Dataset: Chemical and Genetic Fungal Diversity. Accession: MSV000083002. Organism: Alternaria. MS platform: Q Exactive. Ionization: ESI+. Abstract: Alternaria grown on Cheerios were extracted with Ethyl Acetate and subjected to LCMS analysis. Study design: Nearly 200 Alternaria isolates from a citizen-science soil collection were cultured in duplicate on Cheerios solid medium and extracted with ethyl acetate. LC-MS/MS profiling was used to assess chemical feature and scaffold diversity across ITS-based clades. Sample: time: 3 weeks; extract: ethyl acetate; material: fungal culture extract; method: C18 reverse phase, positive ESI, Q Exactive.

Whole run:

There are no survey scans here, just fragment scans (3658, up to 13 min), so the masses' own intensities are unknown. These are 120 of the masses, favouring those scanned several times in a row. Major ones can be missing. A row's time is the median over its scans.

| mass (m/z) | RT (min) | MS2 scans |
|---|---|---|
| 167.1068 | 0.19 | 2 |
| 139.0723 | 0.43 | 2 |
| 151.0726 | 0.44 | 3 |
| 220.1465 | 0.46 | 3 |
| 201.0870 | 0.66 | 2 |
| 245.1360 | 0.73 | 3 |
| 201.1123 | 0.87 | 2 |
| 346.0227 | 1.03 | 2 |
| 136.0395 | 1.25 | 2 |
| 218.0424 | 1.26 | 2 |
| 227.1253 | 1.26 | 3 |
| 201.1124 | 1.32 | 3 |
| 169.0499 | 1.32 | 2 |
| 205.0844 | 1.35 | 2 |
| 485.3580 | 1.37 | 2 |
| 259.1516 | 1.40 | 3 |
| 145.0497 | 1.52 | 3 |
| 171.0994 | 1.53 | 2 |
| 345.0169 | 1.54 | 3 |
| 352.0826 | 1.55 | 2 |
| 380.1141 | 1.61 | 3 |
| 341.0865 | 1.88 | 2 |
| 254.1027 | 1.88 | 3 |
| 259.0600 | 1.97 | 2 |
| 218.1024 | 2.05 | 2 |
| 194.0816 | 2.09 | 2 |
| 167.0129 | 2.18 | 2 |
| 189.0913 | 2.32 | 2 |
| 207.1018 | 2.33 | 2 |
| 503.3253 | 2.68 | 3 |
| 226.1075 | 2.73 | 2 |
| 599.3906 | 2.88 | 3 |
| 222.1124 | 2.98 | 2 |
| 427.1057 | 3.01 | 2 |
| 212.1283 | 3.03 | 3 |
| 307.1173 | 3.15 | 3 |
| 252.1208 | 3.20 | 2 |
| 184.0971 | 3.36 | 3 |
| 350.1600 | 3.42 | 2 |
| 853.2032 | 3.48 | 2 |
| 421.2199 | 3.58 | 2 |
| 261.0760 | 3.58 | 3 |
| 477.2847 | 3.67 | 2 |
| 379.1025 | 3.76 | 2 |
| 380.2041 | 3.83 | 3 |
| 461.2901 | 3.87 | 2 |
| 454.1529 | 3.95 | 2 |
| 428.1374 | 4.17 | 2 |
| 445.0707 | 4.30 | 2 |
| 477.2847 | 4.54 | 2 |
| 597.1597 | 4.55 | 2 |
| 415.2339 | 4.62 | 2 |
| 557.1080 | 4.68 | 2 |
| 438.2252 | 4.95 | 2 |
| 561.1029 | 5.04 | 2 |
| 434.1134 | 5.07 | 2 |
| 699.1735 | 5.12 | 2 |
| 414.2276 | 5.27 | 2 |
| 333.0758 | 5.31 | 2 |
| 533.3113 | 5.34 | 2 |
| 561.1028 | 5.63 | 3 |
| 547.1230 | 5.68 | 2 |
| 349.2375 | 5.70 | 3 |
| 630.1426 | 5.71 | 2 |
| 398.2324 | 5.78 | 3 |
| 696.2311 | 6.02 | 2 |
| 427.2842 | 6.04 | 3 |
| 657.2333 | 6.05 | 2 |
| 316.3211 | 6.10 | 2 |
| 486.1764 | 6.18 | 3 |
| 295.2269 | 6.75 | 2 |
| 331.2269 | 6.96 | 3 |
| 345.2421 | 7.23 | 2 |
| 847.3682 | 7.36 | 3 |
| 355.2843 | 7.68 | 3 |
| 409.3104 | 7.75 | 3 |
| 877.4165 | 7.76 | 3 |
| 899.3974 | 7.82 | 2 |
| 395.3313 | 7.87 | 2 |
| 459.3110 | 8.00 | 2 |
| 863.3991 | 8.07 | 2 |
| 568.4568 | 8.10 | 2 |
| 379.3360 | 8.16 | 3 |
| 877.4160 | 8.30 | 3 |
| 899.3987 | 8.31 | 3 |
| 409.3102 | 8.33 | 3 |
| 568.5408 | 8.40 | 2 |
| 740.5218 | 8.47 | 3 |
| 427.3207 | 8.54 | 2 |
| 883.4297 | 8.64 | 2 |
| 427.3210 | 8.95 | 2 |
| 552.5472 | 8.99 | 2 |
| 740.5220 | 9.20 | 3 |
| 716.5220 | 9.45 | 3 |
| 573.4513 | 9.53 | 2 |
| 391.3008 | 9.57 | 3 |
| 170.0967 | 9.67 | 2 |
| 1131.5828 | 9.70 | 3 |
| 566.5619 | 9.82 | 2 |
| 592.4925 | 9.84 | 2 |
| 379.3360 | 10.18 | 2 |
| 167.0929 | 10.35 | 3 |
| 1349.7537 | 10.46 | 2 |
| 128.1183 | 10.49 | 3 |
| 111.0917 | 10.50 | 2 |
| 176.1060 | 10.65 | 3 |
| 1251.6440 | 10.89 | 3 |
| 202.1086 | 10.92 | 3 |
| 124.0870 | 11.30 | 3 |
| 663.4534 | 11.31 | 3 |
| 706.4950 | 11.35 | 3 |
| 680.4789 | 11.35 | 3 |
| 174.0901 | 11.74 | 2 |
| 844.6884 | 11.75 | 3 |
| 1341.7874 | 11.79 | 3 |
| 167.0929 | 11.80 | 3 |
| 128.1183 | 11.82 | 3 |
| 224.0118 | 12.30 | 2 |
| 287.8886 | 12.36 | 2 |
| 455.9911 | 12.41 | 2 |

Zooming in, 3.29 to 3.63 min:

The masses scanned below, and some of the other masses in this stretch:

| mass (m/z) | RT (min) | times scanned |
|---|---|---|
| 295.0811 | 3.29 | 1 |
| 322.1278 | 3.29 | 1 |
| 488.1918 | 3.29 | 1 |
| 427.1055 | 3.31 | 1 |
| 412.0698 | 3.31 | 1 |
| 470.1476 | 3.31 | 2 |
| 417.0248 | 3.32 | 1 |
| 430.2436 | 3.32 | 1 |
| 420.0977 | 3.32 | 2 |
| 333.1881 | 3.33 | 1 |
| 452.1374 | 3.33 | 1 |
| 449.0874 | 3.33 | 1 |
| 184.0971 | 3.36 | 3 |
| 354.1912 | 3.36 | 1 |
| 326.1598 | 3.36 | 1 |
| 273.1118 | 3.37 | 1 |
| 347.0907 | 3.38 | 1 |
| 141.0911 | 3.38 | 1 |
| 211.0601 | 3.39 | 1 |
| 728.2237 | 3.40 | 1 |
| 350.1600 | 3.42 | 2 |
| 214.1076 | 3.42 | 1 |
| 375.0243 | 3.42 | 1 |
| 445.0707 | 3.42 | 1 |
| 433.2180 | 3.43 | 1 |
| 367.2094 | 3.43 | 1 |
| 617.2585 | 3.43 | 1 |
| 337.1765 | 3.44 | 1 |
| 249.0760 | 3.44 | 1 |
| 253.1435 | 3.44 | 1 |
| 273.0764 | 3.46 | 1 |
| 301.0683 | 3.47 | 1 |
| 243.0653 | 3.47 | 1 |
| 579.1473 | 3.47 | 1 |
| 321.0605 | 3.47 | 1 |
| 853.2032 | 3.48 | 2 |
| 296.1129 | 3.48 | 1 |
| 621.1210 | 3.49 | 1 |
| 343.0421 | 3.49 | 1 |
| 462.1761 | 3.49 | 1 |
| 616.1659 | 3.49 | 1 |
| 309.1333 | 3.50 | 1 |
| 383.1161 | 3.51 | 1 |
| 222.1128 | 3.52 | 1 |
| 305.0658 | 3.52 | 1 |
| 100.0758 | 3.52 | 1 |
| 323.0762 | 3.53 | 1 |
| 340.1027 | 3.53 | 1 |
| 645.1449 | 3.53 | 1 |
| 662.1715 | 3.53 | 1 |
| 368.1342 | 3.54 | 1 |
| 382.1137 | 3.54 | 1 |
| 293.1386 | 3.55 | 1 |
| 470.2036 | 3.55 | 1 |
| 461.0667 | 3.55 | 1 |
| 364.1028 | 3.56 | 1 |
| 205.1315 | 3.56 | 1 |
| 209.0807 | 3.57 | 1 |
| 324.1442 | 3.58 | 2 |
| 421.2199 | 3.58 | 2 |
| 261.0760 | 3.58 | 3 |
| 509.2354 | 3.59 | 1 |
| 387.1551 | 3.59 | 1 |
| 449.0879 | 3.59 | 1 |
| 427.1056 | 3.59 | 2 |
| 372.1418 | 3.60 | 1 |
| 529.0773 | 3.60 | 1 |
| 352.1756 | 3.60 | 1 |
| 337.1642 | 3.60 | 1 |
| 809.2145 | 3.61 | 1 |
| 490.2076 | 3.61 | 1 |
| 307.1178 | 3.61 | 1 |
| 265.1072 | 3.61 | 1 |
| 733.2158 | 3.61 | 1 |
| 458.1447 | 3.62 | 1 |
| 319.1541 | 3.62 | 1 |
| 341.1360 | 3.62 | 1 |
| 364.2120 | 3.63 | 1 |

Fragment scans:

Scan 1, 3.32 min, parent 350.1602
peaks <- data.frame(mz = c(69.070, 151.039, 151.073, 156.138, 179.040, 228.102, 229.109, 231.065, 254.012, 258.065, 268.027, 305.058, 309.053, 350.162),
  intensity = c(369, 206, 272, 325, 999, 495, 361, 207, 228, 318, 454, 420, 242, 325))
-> Ion formula C18H24NO6+; adduct and structure open. This scan alone may not settle the call.

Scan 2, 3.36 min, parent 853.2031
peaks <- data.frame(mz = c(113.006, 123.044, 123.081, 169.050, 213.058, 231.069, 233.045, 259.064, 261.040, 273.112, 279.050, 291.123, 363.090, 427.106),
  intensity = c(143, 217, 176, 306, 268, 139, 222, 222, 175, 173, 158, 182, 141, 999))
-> Best ion formula, uncertain: C38H45O18S2+.
Peak assignments:
- m/z 113.006 C5H5OS+
- m/z 123.044 C7H7O2+
- m/z 123.081 C8H11O+
- m/z 169.050 C8H9O4+
- m/z 213.058 C10H13O3S+
- m/z 231.069 C10H15O4S+
- m/z 259.064 C11H15O5S+
- m/z 273.112 C16H17O4+
- m/z 363.090 C18H19O6S+
- m/z 427.106 C19H23O9S+

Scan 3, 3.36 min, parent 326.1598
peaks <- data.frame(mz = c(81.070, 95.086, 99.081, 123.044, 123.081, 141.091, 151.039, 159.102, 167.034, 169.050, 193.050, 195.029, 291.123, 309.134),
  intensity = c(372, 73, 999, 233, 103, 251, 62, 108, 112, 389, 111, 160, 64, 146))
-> Tentatively 11-Hydroxycurvularin, CC1CCCC(O)CC(=O)c2c(O)cc(O)cc2CC(=O)O1 (C16H20O6, [M+NH4]+).
Peak assignments:
- m/z 81.070 C6H9+
- m/z 95.086 C7H11+
- m/z 99.081 C6H11O+
- m/z 123.044 C7H7O2+
- m/z 123.081 C8H11O+
- m/z 141.091 C8H13O2+
- m/z 151.039 C8H7O3+
- m/z 159.102 C8H15O3+
- m/z 167.034 C8H7O4+
- m/z 169.050 C8H9O4+
- m/z 193.050 C10H9O4+
- m/z 195.029 C9H7O5+
- m/z 291.123 C16H19O5+ (H2O + NH3 lost)
- m/z 309.134 C16H21O6+ (NH3 lost)
Chance of each structure for C16H20O6 [M+NH4]+:
- 11-Hydroxycurvularin, CC1CCCC(O)CC(=O)c2c(O)cc(O)cc2CC(=O)O1 0.52
- Sumalactone A, CC(O)CC1CCCC(=O)c2c(O)cc(O)cc2CC(=O)O1 0.04
- Curvulone C, CC1CCCC(CC(=O)c2c(O)cc(O)cc2CC(=O)O)O1 0.03
- not listed 0.41

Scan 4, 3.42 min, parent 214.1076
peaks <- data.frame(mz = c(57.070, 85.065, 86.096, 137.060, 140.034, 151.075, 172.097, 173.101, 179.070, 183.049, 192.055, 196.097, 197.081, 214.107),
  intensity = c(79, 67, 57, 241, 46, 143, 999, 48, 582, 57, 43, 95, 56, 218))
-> Ion formula C10H16NO4+; adduct and structure open.
Peak assignments:
- m/z 57.070 C4H9+
- m/z 85.065 C5H9O+
- m/z 86.096 C5H12N+
- m/z 137.060 C8H9O2+ (C2H7NO2 lost)
- m/z 140.034 C6H6NO3+ (C4H10O lost)
- m/z 151.075 C9H11O2+ (CH5NO2 lost)
- m/z 172.097 C8H14NO3+ (C2H2O lost)
- m/z 179.070 C10H11O3+ (H2O + NH3 lost)
- m/z 196.097 C10H14NO3+ (H2O lost)
- m/z 197.081 C10H13O4+ (NH3 lost)
- m/z 214.107 C10H16NO4+ precursor

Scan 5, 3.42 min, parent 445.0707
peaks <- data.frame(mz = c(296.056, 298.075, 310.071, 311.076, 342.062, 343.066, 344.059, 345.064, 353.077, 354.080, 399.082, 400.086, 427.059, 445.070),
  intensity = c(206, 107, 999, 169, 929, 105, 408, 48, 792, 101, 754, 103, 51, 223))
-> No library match. Ranked ion formulas (unconfirmed): C20H17N2O8S+, score 0.43.

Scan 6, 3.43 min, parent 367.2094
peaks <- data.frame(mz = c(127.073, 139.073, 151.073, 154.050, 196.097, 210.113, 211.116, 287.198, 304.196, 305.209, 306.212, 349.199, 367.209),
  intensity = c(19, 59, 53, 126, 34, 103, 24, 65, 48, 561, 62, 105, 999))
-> C18H32NaO6+; most likely C18H32O6 as [M+Na]+. No structure assigned. This scan alone may not settle the call.
Peak assignments:
- m/z 139.073 C6H12NaO2+
- m/z 151.073 C7H12NaO2+
- m/z 287.198 C17H28NaO2+ (CH4O4 lost)
- m/z 305.209 C17H30NaO3+ (CH2O3 lost)
- m/z 349.199 C18H30NaO5+ (H2O lost)
- m/z 367.209 C18H32NaO6+ precursor
Chance of each structure for C18H32O6 [M+Na]+:
- delta14-9-PhytoF, CCC(O)C=CC(O)C1CC(O)C(CCCCCCCC(=O)O)O1 0.07
- delta10-13-PhytoF, CCC1OC(C(O)C=CC(O)CCCCCCCC(=O)O)CC1O 0.04
- FA 18:2+4O, CCC(O)C1CC(O)C(C=CC(O)CCCCCCCC(=O)O)O1 0.03
- delta14-10-PhytoF, CCC(O)C=CC1OC(C(O)CCCCCCCC(=O)O)CC1O 0.03
- not listed 0.83

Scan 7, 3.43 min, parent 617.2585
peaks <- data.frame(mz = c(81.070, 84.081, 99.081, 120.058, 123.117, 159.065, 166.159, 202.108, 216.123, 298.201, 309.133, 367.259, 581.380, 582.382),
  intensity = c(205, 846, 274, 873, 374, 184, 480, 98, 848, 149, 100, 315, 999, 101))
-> Comes out with scan 3, and together they fit one molecule, C16H20O6, as [M+NH4]+ there and [2M+H]+ here. Without that clue: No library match. No formula scored well. Small ions: 166.159 C11H20N+, 159.065 C7H11O4+, 123.117 C9H15+, 99.081 C6H11O+, 84.081 C5H10N+, 81.070 C6H9+. Possible markers: 84.081 (lysine or pipecolate immonium).

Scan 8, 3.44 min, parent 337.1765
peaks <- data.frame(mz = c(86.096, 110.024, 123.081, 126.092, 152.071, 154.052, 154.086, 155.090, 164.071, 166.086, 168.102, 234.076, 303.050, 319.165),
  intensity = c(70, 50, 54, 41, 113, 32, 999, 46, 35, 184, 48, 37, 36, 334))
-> Ion C17H25N2O5+; neutral C17H24N2O5, RDBE 7; structure open.
Peak assignments:
- m/z 86.096 C5H12N+
- m/z 110.024 C5H4NO2+
- m/z 123.081 C8H11O+
- m/z 126.092 C7H12NO+
- m/z 152.071 C8H10NO2+
- m/z 154.086 C8H12NO2+
- m/z 166.086 C9H12NO2+
- m/z 168.102 C9H14NO2+
- m/z 319.165 C17H23N2O4+ (H2O lost)

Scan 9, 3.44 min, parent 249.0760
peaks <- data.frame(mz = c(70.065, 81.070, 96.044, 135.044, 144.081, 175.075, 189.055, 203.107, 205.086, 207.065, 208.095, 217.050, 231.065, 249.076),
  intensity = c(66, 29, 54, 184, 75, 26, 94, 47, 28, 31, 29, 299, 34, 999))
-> Formula only (level 4): C13H12O5, [M+H]+.
Peak assignments:
- m/z 81.070 C6H9+
- m/z 135.044 C8H7O2+
- m/z 175.075 C11H11O2+ (C2H2O3 lost)
- m/z 189.055 C11H9O3+ (C2H4O2 lost)
- m/z 205.086 C12H13O3+ (CO2 lost)
- m/z 207.065 C11H11O4+ (C2H2O lost)
- m/z 217.050 C12H9O4+ (CH4O lost)
- m/z 231.065 C13H11O4+ (H2O lost)
- m/z 249.076 C13H13O5+ precursor

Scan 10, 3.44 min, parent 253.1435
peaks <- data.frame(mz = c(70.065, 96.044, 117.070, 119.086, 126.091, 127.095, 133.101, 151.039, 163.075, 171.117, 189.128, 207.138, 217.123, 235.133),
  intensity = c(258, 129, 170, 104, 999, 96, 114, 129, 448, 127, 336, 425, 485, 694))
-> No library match. No formula scored well. Neutral losses: H2O to 235.133, 2 H2O to 217.123, CH2O2 to 207.138, CH2O2 + H2O to 189.128. Small ions: 133.101 C10H13+, 119.086 C9H11+, 117.070 C9H9+, 70.065 C4H8N+. Possible markers: 70.065 (proline immonium).

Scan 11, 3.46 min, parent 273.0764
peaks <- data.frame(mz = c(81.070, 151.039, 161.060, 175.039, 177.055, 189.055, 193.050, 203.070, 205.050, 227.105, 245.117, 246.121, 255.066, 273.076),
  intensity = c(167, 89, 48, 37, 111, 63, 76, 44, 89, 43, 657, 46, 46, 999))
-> C15H13O5+; most likely C15H12O5 as [M+H]+. No structure assigned.

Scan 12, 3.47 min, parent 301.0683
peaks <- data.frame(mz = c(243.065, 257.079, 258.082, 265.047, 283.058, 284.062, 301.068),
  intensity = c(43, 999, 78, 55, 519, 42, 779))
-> C14H14NaO6+; most likely C14H14O6 as [M+Na]+. No structure assigned.
Peak assignments:
- m/z 243.065 C14H11O4+
- m/z 257.079 C13H14NaO4+ (CO2 lost)
- m/z 283.058 C14H12NaO5+ (H2O lost)
- m/z 301.068 C14H14NaO6+ precursor
Chance of each structure for C14H14O6 [M+Na]+:
- Alternarienonic acid, COc1cc(O)c(C(=O)O)c(C2=C(C)CC(O)C2=O)c1 0.12
- COc1cc(O)c2c(c1)C(C(=O)O)=C(C)CC(O)C2=O 0.03
- not listed 0.85

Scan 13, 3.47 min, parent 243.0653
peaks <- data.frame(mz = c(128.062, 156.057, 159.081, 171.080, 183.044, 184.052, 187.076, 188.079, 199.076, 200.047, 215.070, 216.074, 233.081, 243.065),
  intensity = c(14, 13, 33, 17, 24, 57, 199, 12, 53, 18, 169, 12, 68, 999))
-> C14H11O4+; most likely C14H10O4 as [M+H]+. No structure assigned.
Peak assignments:
- m/z 159.081 C11H11O+ (C3O3 lost)
- m/z 171.080 C12H11O+ (C2O3 lost)
- m/z 183.044 C12H7O2+ (C2H4O2 lost)
- m/z 184.052 C12H8O2+•
- m/z 187.076 C12H11O2+ (C2O2 lost)
- m/z 199.076 C13H11O2+ (CO2 lost)
- m/z 215.070 C13H11O3+ (CO lost)
- m/z 243.065 C14H11O4+ precursor

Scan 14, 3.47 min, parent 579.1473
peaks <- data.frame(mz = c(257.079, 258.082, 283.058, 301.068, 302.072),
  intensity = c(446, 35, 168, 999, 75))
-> Comes out with scan 12, and the two masses fit one molecule, C14H14O6, as [M+Na]+ there and [2M+Na]+ here. The ion is then C28H28NaO12+.
Peak assignments:
- m/z 257.079 C13H14NaO4+
- m/z 283.058 C14H12NaO5+
- m/z 301.068 C14H14NaO6+

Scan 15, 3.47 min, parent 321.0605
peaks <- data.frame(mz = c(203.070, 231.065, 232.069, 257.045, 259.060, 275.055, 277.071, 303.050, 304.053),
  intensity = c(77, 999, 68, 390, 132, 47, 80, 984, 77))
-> C15H13O8+; most likely C15H12O8 as [M+H]+. No structure assigned.
Peak assignments:
- m/z 203.070 C12H11O3+
- m/z 231.065 C13H11O4+ (C2H2O4 lost)
- m/z 257.045 C14H9O5+ (CH2O2 + H2O lost)
- m/z 259.060 C14H11O5+ (CH2O3 lost)
- m/z 275.055 C14H11O6+ (CH2O2 lost)
- m/z 277.071 C14H13O6+ (CO2 lost)
- m/z 303.050 C15H11O7+ (H2O lost)

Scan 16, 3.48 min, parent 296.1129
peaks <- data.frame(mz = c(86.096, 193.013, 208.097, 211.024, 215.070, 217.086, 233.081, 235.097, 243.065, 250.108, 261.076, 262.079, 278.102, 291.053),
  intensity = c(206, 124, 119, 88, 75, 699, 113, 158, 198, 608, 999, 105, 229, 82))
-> Elutes with scan 12, and the two masses fit one molecule, C14H14O6, as [M+Na]+ there and [M+NH4]+ here. That would make the ion C14H18NO6+.
Peak assignments:
- m/z 193.013 C9H5O5+
- m/z 208.097 C11H14NO3+ (C3H4O3 lost)
- m/z 211.024 C9H7O6+ (C5H11N lost)
- m/z 215.070 C13H11O3+
- m/z 217.086 C13H13O3+ (CH5NO3 lost)
- m/z 233.081 C13H13O4+ (CH5NO2 lost)
- m/z 235.097 C13H15O4+ (CH3NO2 lost)
- m/z 243.065 C14H11O4+ (2 H2O + NH3 lost)
- m/z 250.108 C13H16NO4+ (CH2O2 lost)
- m/z 261.076 C14H13O5+ (H2O + NH3 lost)
- m/z 278.102 C14H16NO5+ (H2O lost)

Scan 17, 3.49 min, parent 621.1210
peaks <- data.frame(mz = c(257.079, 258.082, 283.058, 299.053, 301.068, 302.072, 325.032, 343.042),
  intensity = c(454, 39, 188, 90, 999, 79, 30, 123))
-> Best ion formula, uncertain: C29H26NaO14+. Another ion of the same compound would help confirm this.
Peak assignments:
- m/z 257.079 C13H14NaO4+
- m/z 283.058 C14H12NaO5+
- m/z 299.053 C14H12NaO6+
- m/z 301.068 C14H14NaO6+
- m/z 343.042 C15H12NaO8+

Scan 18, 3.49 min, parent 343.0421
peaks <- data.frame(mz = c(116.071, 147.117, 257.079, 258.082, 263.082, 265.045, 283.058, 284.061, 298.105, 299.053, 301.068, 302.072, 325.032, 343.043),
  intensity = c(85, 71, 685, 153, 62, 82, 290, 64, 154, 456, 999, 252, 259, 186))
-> Elutes with scan 15, and the two masses fit one molecule, C15H12O8, as [M+H]+ there and [M+Na]+ here. That would make the ion C15H12NaO8+.

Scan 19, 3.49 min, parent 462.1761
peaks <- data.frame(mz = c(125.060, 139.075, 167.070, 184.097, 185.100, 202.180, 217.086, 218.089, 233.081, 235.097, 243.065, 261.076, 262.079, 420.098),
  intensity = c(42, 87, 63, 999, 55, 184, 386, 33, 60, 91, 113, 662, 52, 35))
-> C23H28NO9+; most likely C23H27NO9 as [M+H]+. No structure assigned.
Peak assignments:
- m/z 125.060 C7H9O2+
- m/z 139.075 C8H11O2+
- m/z 167.070 C9H11O3+
- m/z 184.097 C9H14NO3+
- m/z 217.086 C13H13O3+
- m/z 233.081 C13H13O4+
- m/z 235.097 C13H15O4+
- m/z 243.065 C14H11O4+
- m/z 261.076 C14H13O5+

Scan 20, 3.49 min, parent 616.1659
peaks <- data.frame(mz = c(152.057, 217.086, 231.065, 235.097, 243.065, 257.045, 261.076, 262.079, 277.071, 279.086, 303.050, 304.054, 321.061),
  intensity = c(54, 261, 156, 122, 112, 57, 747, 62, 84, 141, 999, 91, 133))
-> C29H30NO14+; most likely C29H26O14 as [M+NH4]+. No structure assigned. This scan alone may not settle the call.
Peak assignments:
- m/z 217.086 C13H13O3+
- m/z 231.065 C13H11O4+
- m/z 235.097 C13H15O4+
- m/z 243.065 C14H11O4+
- m/z 257.045 C14H9O5+
- m/z 261.076 C14H13O5+
- m/z 277.071 C14H13O6+
- m/z 279.086 C14H15O6+
- m/z 303.050 C15H11O7+
- m/z 321.061 C15H13O8+

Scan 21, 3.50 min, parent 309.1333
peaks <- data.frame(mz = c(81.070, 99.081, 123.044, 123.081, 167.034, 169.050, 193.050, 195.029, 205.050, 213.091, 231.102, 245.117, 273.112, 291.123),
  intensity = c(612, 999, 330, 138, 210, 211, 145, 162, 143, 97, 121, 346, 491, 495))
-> Tentatively 11-Hydroxycurvularin, CC1CCCC(O)CC(=O)c2c(O)cc(O)cc2CC(=O)O1 (C16H20O6, [M+H]+).
Peak assignments:
- m/z 81.070 C6H9+
- m/z 99.081 C6H11O+
- m/z 123.044 C7H7O2+
- m/z 123.081 C8H11O+
- m/z 167.034 C8H7O4+
- m/z 169.050 C8H9O4+
- m/z 193.050 C10H9O4+
- m/z 195.029 C9H7O5+
- m/z 205.050 C11H9O4+
- m/z 213.091 C14H13O2+
- m/z 231.102 C14H15O3+ (C2H6O3 lost)
- m/z 245.117 C15H17O3+ (CH2O2 + H2O lost)
- m/z 273.112 C16H17O4+ (2 H2O lost)
- m/z 291.123 C16H19O5+ (H2O lost)
Chance of each structure for C16H20O6 [M+H]+:
- 11-Hydroxycurvularin, CC1CCCC(O)CC(=O)c2c(O)cc(O)cc2CC(=O)O1 0.65
- Curvulone C, CC1CCCC(CC(=O)c2c(O)cc(O)cc2CC(=O)O)O1 0.09
- Sumalactone D, CC(O)C1CCCCC(=O)c2c(O)cc(O)cc2CC(=O)O1 0.04
- not listed 0.22

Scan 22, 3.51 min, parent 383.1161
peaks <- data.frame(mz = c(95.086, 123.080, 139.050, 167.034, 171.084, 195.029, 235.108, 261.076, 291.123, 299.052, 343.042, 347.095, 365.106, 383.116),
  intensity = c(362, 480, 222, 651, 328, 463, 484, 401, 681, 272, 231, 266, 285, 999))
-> C18H23O7S+; most likely C18H22O7S as [M+H]+. No structure assigned. This scan alone may not settle the call.
Peak assignments:
- m/z 95.086 C7H11+
- m/z 123.080 C8H11O+
- m/z 167.034 C8H7O4+
- m/z 171.084 C9H15OS+
- m/z 195.029 C9H7O5+
- m/z 261.076 C14H13O5+
- m/z 291.123 C16H19O5+ (C2H4O2S lost)
- m/z 347.095 C18H19O5S+ (2 H2O lost)
- m/z 365.106 C18H21O6S+ (H2O lost)
- m/z 383.116 C18H23O7S+ precursor
Chance of each structure for C18H22O7S [M+H]+:
- CC1CCCC(SCC(=O)O)CC(=O)c2c(O)cc(O)cc2CC(=O)O1 (in silico) 0.08
- CC1CC(C)OC(=O)c2c(O)cc(O)cc2CSCC(=O)C(=O)C(O)C1 0.03
- not listed 0.89

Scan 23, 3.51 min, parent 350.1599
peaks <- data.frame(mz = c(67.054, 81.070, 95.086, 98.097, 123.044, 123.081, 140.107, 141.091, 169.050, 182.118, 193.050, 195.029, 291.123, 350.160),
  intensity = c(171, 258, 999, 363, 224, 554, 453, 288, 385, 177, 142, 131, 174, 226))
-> C18H24NO6+; most likely C18H23NO6 as [M+H]+. No structure assigned.
Peak assignments:
- m/z 67.054 C5H7+
- m/z 81.070 C6H9+
- m/z 95.086 C7H11+
- m/z 98.097 C6H12N+
- m/z 123.044 C7H7O2+
- m/z 123.081 C8H11O+
- m/z 140.107 C8H14NO+
- m/z 141.091 C8H13O2+
- m/z 169.050 C8H9O4+
- m/z 182.118 C10H16NO2+
- m/z 193.050 C10H9O4+
- m/z 195.029 C9H7O5+
- m/z 291.123 C16H19O5+ (C2H5NO lost)
- m/z 350.160 C18H24NO6+ precursor

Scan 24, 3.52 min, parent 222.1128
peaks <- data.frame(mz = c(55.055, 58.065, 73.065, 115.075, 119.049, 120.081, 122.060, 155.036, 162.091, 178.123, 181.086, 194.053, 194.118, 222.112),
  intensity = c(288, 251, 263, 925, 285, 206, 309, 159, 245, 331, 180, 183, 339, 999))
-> Ion formula C12H16NO3+; adduct and structure open.
Peak assignments:
- m/z 55.055 C4H7+
- m/z 58.065 C3H8N+
- m/z 73.065 C4H9O+
- m/z 115.075 C6H11O2+
- m/z 119.049 C8H7O+
- m/z 120.081 C8H10N+
- m/z 122.060 C7H8NO+
- m/z 162.091 C10H12NO+ (C2H4O2 lost)
- m/z 178.123 C11H16NO+ (CO2 lost)
- m/z 181.086 C10H13O3+ (C2H3N lost)
- m/z 194.118 C11H16NO2+ (CO lost)
- m/z 222.112 C12H16NO3+ precursor

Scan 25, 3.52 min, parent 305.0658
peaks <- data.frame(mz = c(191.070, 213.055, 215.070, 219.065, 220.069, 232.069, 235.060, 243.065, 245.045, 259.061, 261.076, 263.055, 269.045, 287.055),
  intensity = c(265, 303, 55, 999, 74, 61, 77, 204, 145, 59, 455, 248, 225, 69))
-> Ion formula C15H13O7+; adduct and structure open.
Peak assignments:
- m/z 191.070 C11H11O3+
- m/z 213.055 C13H9O3+ (C2H4O4 lost)
- m/z 215.070 C13H11O3+ (C2H2O4 lost)
- m/z 219.065 C12H11O4+ (C3H2O3 lost)
- m/z 235.060 C12H11O5+ (C3H2O2 lost)
- m/z 243.065 C14H11O4+ (CH2O3 lost)
- m/z 245.045 C13H9O5+ (C2H4O2 lost)
- m/z 259.061 C14H11O5+ (CH2O2 lost)
- m/z 261.076 C14H13O5+ (CO2 lost)
- m/z 263.055 C13H11O6+ (C2H2O lost)
- m/z 269.045 C15H9O5+ (2 H2O lost)
- m/z 287.055 C15H11O6+ (H2O lost)

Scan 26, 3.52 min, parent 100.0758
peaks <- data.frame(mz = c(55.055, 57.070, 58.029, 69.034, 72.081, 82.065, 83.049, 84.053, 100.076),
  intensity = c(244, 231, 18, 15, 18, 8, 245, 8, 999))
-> Ion formula C5H10NO+; adduct and structure open.
Peak assignments:
- m/z 55.055 C4H7+ (CH3NO lost)
- m/z 57.070 C4H9+ (HNCO lost)
- m/z 58.029 C2H4NO+ (C3H6 lost)
- m/z 69.034 C4H5O+ (CH5N lost)
- m/z 72.081 C4H10N+ (CO lost)
- m/z 83.049 C5H7O+ (NH3 lost)
- m/z 100.076 C5H10NO+ precursor

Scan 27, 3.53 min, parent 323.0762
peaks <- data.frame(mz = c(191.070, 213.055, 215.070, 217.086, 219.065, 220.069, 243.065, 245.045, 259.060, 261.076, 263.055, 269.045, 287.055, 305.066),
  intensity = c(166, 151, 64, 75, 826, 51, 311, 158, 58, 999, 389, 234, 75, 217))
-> Ion formula C15H15O8+; adduct and structure open.
Peak assignments:
- m/z 191.070 C11H11O3+
- m/z 213.055 C13H9O3+
- m/z 215.070 C13H11O3+
- m/z 217.086 C13H13O3+
- m/z 219.065 C12H11O4+
- m/z 243.065 C14H11O4+ (CH4O4 lost)
- m/z 245.045 C13H9O5+ (C2H6O3 lost)
- m/z 259.060 C14H11O5+ (CH2O2 + H2O lost)
- m/z 261.076 C14H13O5+ (CH2O3 lost)
- m/z 263.055 C13H11O6+ (C2H4O2 lost)
- m/z 269.045 C15H9O5+ (3 H2O lost)
- m/z 287.055 C15H11O6+ (2 H2O lost)
- m/z 305.066 C15H13O7+ (H2O lost)

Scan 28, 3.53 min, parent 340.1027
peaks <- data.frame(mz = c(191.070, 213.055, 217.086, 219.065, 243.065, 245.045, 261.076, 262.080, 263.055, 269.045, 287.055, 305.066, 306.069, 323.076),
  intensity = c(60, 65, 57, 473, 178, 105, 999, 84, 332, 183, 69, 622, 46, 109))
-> Ion formula C15H18NO8+; adduct and structure open.
Peak assignments:
- m/z 191.070 C11H11O3+
- m/z 213.055 C13H9O3+
- m/z 217.086 C13H13O3+
- m/z 219.065 C12H11O4+
- m/z 243.065 C14H11O4+
- m/z 245.045 C13H9O5+
- m/z 261.076 C14H13O5+ (CH5NO3 lost)
- m/z 263.055 C13H11O6+ (C2H7NO2 lost)
- m/z 269.045 C15H9O5+
- m/z 287.055 C15H11O6+ (2 H2O + NH3 lost)
- m/z 305.066 C15H13O7+ (H2O + NH3 lost)
- m/z 323.076 C15H15O8+ (NH3 lost)

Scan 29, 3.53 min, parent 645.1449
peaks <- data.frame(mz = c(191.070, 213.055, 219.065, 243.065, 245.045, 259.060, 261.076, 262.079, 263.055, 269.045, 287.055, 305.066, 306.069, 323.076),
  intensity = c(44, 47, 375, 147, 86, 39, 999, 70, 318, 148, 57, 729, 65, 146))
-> Ion formula C30H29O16+; adduct and structure open.
Peak assignments:
- m/z 191.070 C11H11O3+
- m/z 213.055 C13H9O3+
- m/z 219.065 C12H11O4+
- m/z 243.065 C14H11O4+
- m/z 245.045 C13H9O5+
- m/z 261.076 C14H13O5+
- m/z 263.055 C13H11O6+
- m/z 269.045 C15H9O5+
- m/z 287.055 C15H11O6+
- m/z 305.066 C15H13O7+
- m/z 323.076 C15H15O8+

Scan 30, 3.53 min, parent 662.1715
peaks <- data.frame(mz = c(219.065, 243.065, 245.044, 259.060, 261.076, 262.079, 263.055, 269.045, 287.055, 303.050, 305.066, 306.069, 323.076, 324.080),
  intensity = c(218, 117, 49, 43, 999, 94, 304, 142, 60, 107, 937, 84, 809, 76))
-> C30H32NO16+; most likely C15H14O8 as [2M+NH4]+. No structure assigned. Another ion of the same compound would help confirm this.
Peak assignments:
- m/z 219.065 C12H11O4+
- m/z 243.065 C14H11O4+
- m/z 245.044 C13H9O5+
- m/z 259.060 C14H11O5+
- m/z 261.076 C14H13O5+
- m/z 263.055 C13H11O6+
- m/z 269.045 C15H9O5+
- m/z 287.055 C15H11O6+
- m/z 303.050 C15H11O7+
- m/z 305.066 C15H13O7+
- m/z 323.076 C15H15O8+

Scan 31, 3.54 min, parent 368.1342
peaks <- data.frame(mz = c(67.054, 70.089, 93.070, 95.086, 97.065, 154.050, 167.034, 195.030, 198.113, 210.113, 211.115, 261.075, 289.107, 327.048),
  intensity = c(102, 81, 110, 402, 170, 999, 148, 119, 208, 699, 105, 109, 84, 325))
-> Best ion formula, uncertain: C17H22NO8+. This scan alone may not settle the call.
Peak assignments:
- m/z 67.054 C5H7+
- m/z 93.070 C7H9+
- m/z 95.086 C7H11+
- m/z 97.065 C6H9O+
- m/z 154.050 C7H8NO3+
- m/z 167.034 C8H7O4+
- m/z 195.030 C9H7O5+
- m/z 198.113 C10H16NO3+
- m/z 210.113 C11H16NO3+
- m/z 261.075 C14H13O5+
- m/z 289.107 C16H17O5+ (CH5NO3 lost)

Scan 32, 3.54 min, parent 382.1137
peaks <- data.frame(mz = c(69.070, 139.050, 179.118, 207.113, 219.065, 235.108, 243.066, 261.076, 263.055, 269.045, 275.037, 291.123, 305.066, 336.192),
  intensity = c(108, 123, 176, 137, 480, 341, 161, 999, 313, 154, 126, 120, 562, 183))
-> C17H20NO9+; most likely C17H16O9 as [M+NH4]+. No structure assigned.
Peak assignments:
- m/z 69.070 C5H9+
- m/z 219.065 C12H11O4+
- m/z 243.066 C14H11O4+
- m/z 261.076 C14H13O5+
- m/z 263.055 C13H11O6+
- m/z 269.045 C15H9O5+
- m/z 291.123 C16H19O5+ (CHNO4 lost)
- m/z 305.066 C15H13O7+ (C2H7NO2 lost)

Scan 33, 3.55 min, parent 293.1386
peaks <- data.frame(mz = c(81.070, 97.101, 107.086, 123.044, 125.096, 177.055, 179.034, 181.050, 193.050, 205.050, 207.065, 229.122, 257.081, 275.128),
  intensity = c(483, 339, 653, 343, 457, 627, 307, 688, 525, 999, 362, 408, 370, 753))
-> [M+H]+ of C16H20O5; a weak lead is curvularin, CC1CCCCCC(=O)c2c(O)cc(O)cc2CC(=O)O1 or something close to it.
Peak assignments:
- m/z 81.070 C6H9+
- m/z 97.101 C7H13+
- m/z 107.086 C8H11+
- m/z 123.044 C7H7O2+
- m/z 125.096 C8H13O+
- m/z 177.055 C10H9O3+
- m/z 179.034 C9H7O4+
- m/z 181.050 C9H9O4+
- m/z 193.050 C10H9O4+
- m/z 205.050 C11H9O4+ (C5H12O lost)
- m/z 207.065 C11H11O4+ (C5H10O lost)
- m/z 229.122 C15H17O2+ (CH2O2 + H2O lost)
- m/z 275.128 C16H19O4+ (H2O lost)

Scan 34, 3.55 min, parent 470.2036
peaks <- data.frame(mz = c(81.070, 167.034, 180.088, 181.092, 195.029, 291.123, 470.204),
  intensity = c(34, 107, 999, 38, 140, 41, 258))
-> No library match. No formula scored well.

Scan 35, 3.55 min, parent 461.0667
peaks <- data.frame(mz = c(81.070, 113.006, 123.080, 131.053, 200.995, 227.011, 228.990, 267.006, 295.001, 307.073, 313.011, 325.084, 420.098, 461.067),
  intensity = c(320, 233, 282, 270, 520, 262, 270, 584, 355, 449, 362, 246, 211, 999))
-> C19H22ClO9S+; most likely C19H21ClO9S as [M+H]+. No structure assigned. Likely class: Macrolides and analogues.
Peak assignments:
- m/z 81.070 C6H9+
- m/z 113.006 C5H5OS+
- m/z 123.080 C8H11O+
- m/z 131.053 C6H11OS+
- m/z 200.995 C8H6ClO4+
- m/z 227.011 C10H8ClO4+
- m/z 228.990 C9H6ClO5+
- m/z 267.006 C12H8ClO5+
- m/z 295.001 C13H8ClO6+
- m/z 307.073 C16H16ClO4+
- m/z 313.011 C13H10ClO7+
- m/z 325.084 C16H18ClO5+
- m/z 461.067 C19H22ClO9S+ precursor

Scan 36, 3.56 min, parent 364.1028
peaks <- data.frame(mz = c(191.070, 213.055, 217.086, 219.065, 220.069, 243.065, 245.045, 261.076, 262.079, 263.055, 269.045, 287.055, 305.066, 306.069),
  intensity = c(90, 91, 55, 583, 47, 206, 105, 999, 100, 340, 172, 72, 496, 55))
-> Best ion formula, uncertain: C17H18NO8+.
Peak assignments:
- m/z 191.070 C11H11O3+
- m/z 213.055 C13H9O3+
- m/z 217.086 C13H13O3+
- m/z 219.065 C12H11O4+
- m/z 243.065 C14H11O4+
- m/z 245.045 C13H9O5+
- m/z 261.076 C14H13O5+
- m/z 263.055 C13H11O6+
- m/z 269.045 C15H9O5+
- m/z 287.055 C15H11O6+ (C2H7NO2 lost)
- m/z 305.066 C15H13O7+ (C2H5NO lost)

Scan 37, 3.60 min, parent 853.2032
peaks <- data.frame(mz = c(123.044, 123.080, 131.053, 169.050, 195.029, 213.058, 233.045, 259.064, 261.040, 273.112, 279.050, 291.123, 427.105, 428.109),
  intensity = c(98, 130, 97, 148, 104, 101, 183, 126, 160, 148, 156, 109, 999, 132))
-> Best ion formula, uncertain: C38H45O18S2+.
Peak assignments:
- m/z 123.044 C7H7O2+
- m/z 123.080 C8H11O+
- m/z 131.053 C6H11OS+
- m/z 169.050 C8H9O4+
- m/z 213.058 C10H13O3S+
- m/z 259.064 C11H15O5S+
- m/z 273.112 C16H17O4+
- m/z 427.105 C19H23O9S+

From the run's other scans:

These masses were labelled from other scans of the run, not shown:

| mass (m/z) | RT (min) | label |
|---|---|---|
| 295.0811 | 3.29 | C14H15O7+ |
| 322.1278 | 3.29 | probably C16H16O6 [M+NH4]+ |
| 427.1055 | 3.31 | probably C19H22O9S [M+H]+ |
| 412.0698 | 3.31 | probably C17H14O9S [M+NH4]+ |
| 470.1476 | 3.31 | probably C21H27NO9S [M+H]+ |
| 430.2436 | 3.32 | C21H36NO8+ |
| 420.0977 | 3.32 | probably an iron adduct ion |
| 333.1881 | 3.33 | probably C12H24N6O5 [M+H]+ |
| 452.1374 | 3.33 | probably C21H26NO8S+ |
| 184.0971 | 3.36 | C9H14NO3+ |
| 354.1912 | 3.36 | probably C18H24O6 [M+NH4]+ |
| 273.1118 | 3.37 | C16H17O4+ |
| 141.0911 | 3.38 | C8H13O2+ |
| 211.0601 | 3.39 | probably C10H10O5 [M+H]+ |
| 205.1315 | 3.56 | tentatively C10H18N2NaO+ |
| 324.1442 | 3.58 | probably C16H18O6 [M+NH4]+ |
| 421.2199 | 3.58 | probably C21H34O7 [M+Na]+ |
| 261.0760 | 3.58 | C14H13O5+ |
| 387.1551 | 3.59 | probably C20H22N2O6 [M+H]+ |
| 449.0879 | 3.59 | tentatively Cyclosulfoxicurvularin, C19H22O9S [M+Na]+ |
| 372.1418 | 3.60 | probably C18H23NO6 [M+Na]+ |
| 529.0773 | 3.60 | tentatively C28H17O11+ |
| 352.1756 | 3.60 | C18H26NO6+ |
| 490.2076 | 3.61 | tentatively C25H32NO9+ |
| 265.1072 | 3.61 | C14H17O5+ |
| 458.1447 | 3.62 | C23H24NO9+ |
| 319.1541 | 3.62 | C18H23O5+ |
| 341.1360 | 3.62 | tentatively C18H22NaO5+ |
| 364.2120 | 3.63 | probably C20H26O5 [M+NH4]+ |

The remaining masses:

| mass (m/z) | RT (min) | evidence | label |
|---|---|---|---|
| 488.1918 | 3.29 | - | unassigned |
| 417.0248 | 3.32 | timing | probably [M+Na]+ of the molecule that gives 412.0698 (C17H14O9S) |
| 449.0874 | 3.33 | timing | probably [M+Na]+ of the molecule that gives 427.1055 (C19H22O9S) |
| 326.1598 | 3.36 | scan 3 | tentatively 11-Hydroxycurvularin, C16H20O6 [M+NH4]+ |
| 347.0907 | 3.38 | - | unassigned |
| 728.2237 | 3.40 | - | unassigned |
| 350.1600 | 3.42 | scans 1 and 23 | probably C18H23NO6 [M+H]+ |
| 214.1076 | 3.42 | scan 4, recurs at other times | C10H16NO4+ (perhaps background, or a peak's tail) |
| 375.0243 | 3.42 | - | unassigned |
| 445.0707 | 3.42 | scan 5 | unassigned |
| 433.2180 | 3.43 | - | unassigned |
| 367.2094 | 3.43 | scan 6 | probably C18H32O6 [M+Na]+ |
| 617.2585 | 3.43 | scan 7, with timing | probably [2M+H]+ of the molecule that gives 326.1598 (tentatively 11-Hydroxycurvularin) |
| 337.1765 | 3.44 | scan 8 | C17H25N2O5+ |
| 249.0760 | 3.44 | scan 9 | probably C13H12O5 [M+H]+ |
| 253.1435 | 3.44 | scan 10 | unassigned |
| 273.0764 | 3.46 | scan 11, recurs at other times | probably C15H12O5 [M+H]+ (perhaps background, or a peak's tail) |
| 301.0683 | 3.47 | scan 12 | probably C14H14O6 [M+Na]+ |
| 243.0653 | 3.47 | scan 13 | probably C14H10O4 [M+H]+ |
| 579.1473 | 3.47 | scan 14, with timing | probably [2M+Na]+ of the molecule that gives 301.0683 (C14H14O6) |
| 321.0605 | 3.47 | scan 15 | probably C15H12O8 [M+H]+ |
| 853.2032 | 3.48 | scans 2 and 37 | tentatively C38H45O18S2+ |
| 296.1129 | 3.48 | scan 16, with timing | probably [M+NH4]+ of the molecule that gives 301.0683 (C14H14O6) |
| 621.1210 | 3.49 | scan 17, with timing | probably [M+Na]+ of the molecule that gives 616.1659 (C29H26O14) |
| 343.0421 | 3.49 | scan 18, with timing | probably [M+Na]+ of the molecule that gives 321.0605 (C15H12O8) |
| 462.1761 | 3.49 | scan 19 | probably C23H27NO9 [M+H]+ |
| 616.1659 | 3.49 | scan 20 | probably C29H26O14 [M+NH4]+ |
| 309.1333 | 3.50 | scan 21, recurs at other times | tentatively 11-Hydroxycurvularin, C16H20O6 [M+H]+ (perhaps background, or a peak's tail) |
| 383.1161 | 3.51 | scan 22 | probably C18H22O7S [M+H]+ |
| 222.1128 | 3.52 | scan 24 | C12H16NO3+ |
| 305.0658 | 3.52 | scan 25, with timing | probably [M+H-H2O]+ of the molecule that gives 662.1715 (C15H14O8) |
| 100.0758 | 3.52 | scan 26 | C5H10NO+ |
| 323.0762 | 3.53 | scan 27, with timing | probably [M+H]+ of the molecule that gives 662.1715 (C15H14O8) |
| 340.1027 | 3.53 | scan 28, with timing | probably [M+NH4]+ of the molecule that gives 662.1715 (C15H14O8) |
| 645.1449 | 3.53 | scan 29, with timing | probably [2M+H]+ of the molecule that gives 662.1715 (C15H14O8) |
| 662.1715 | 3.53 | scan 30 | probably C15H14O8 [2M+NH4]+ |
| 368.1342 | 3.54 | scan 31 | tentatively C17H22NO8+ |
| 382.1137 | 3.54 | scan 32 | probably C17H16O9 [M+NH4]+ |
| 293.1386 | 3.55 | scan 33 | tentatively curvularin or an isomer, C16H20O5 [M+H]+ |
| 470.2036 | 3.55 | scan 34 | unassigned |
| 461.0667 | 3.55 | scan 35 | probably C19H21ClO9S [M+H]+ |
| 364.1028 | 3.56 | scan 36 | tentatively C17H18NO8+ |
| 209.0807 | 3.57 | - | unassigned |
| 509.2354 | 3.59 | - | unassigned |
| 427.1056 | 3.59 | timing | probably [M+H]+ of the molecule that gives 449.0879 (tentatively Cyclosulfoxicurvularin) |
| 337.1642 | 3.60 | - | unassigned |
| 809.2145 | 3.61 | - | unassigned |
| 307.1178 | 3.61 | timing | probably [M+H]+ of the molecule that gives 324.1442 (C16H18O6) |
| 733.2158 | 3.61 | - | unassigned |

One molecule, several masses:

- At 3.31 min, 2 masses probably come from one molecule, C19H22O9S: 427.1055 [M+H]+ and 449.0874 [M+Na]+.
- At 3.31 min, 2 masses probably come from one molecule, C17H14O9S: 412.0698 [M+NH4]+ and 417.0248 [M+Na]+.
- At 3.36 min, 2 masses probably come from one molecule, tentatively 11-Hydroxycurvularin (C16H20O6): 326.1598 [M+NH4]+ and 617.2585 [2M+H]+.
- At 3.47 min, 3 masses probably come from one molecule, C14H14O6: 301.0683 [M+Na]+, 296.1129 [M+NH4]+ and 579.1473 [2M+Na]+.
- At 3.47 min, 2 masses probably come from one molecule, C15H12O8: 321.0605 [M+H]+ and 343.0421 [M+Na]+.
- At 3.49 min, 2 masses probably come from one molecule, C29H26O14: 616.1659 [M+NH4]+ and 621.1210 [M+Na]+.
- At 3.53 min, 5 masses probably come from one molecule, C15H14O8: 662.1715 [2M+NH4]+, 323.0762 [M+H]+, 340.1027 [M+NH4]+, 305.0658 [M+H-H2O]+ and 645.1449 [2M+H]+.
- At 3.58 min, 2 masses probably come from one molecule, C16H18O6: 324.1442 [M+NH4]+ and 307.1178 [M+H]+.
- At 3.59 min, 2 masses probably come from one molecule, tentatively Cyclosulfoxicurvularin (C19H22O9S): 449.0879 [M+Na]+ and 427.1056 [M+H]+.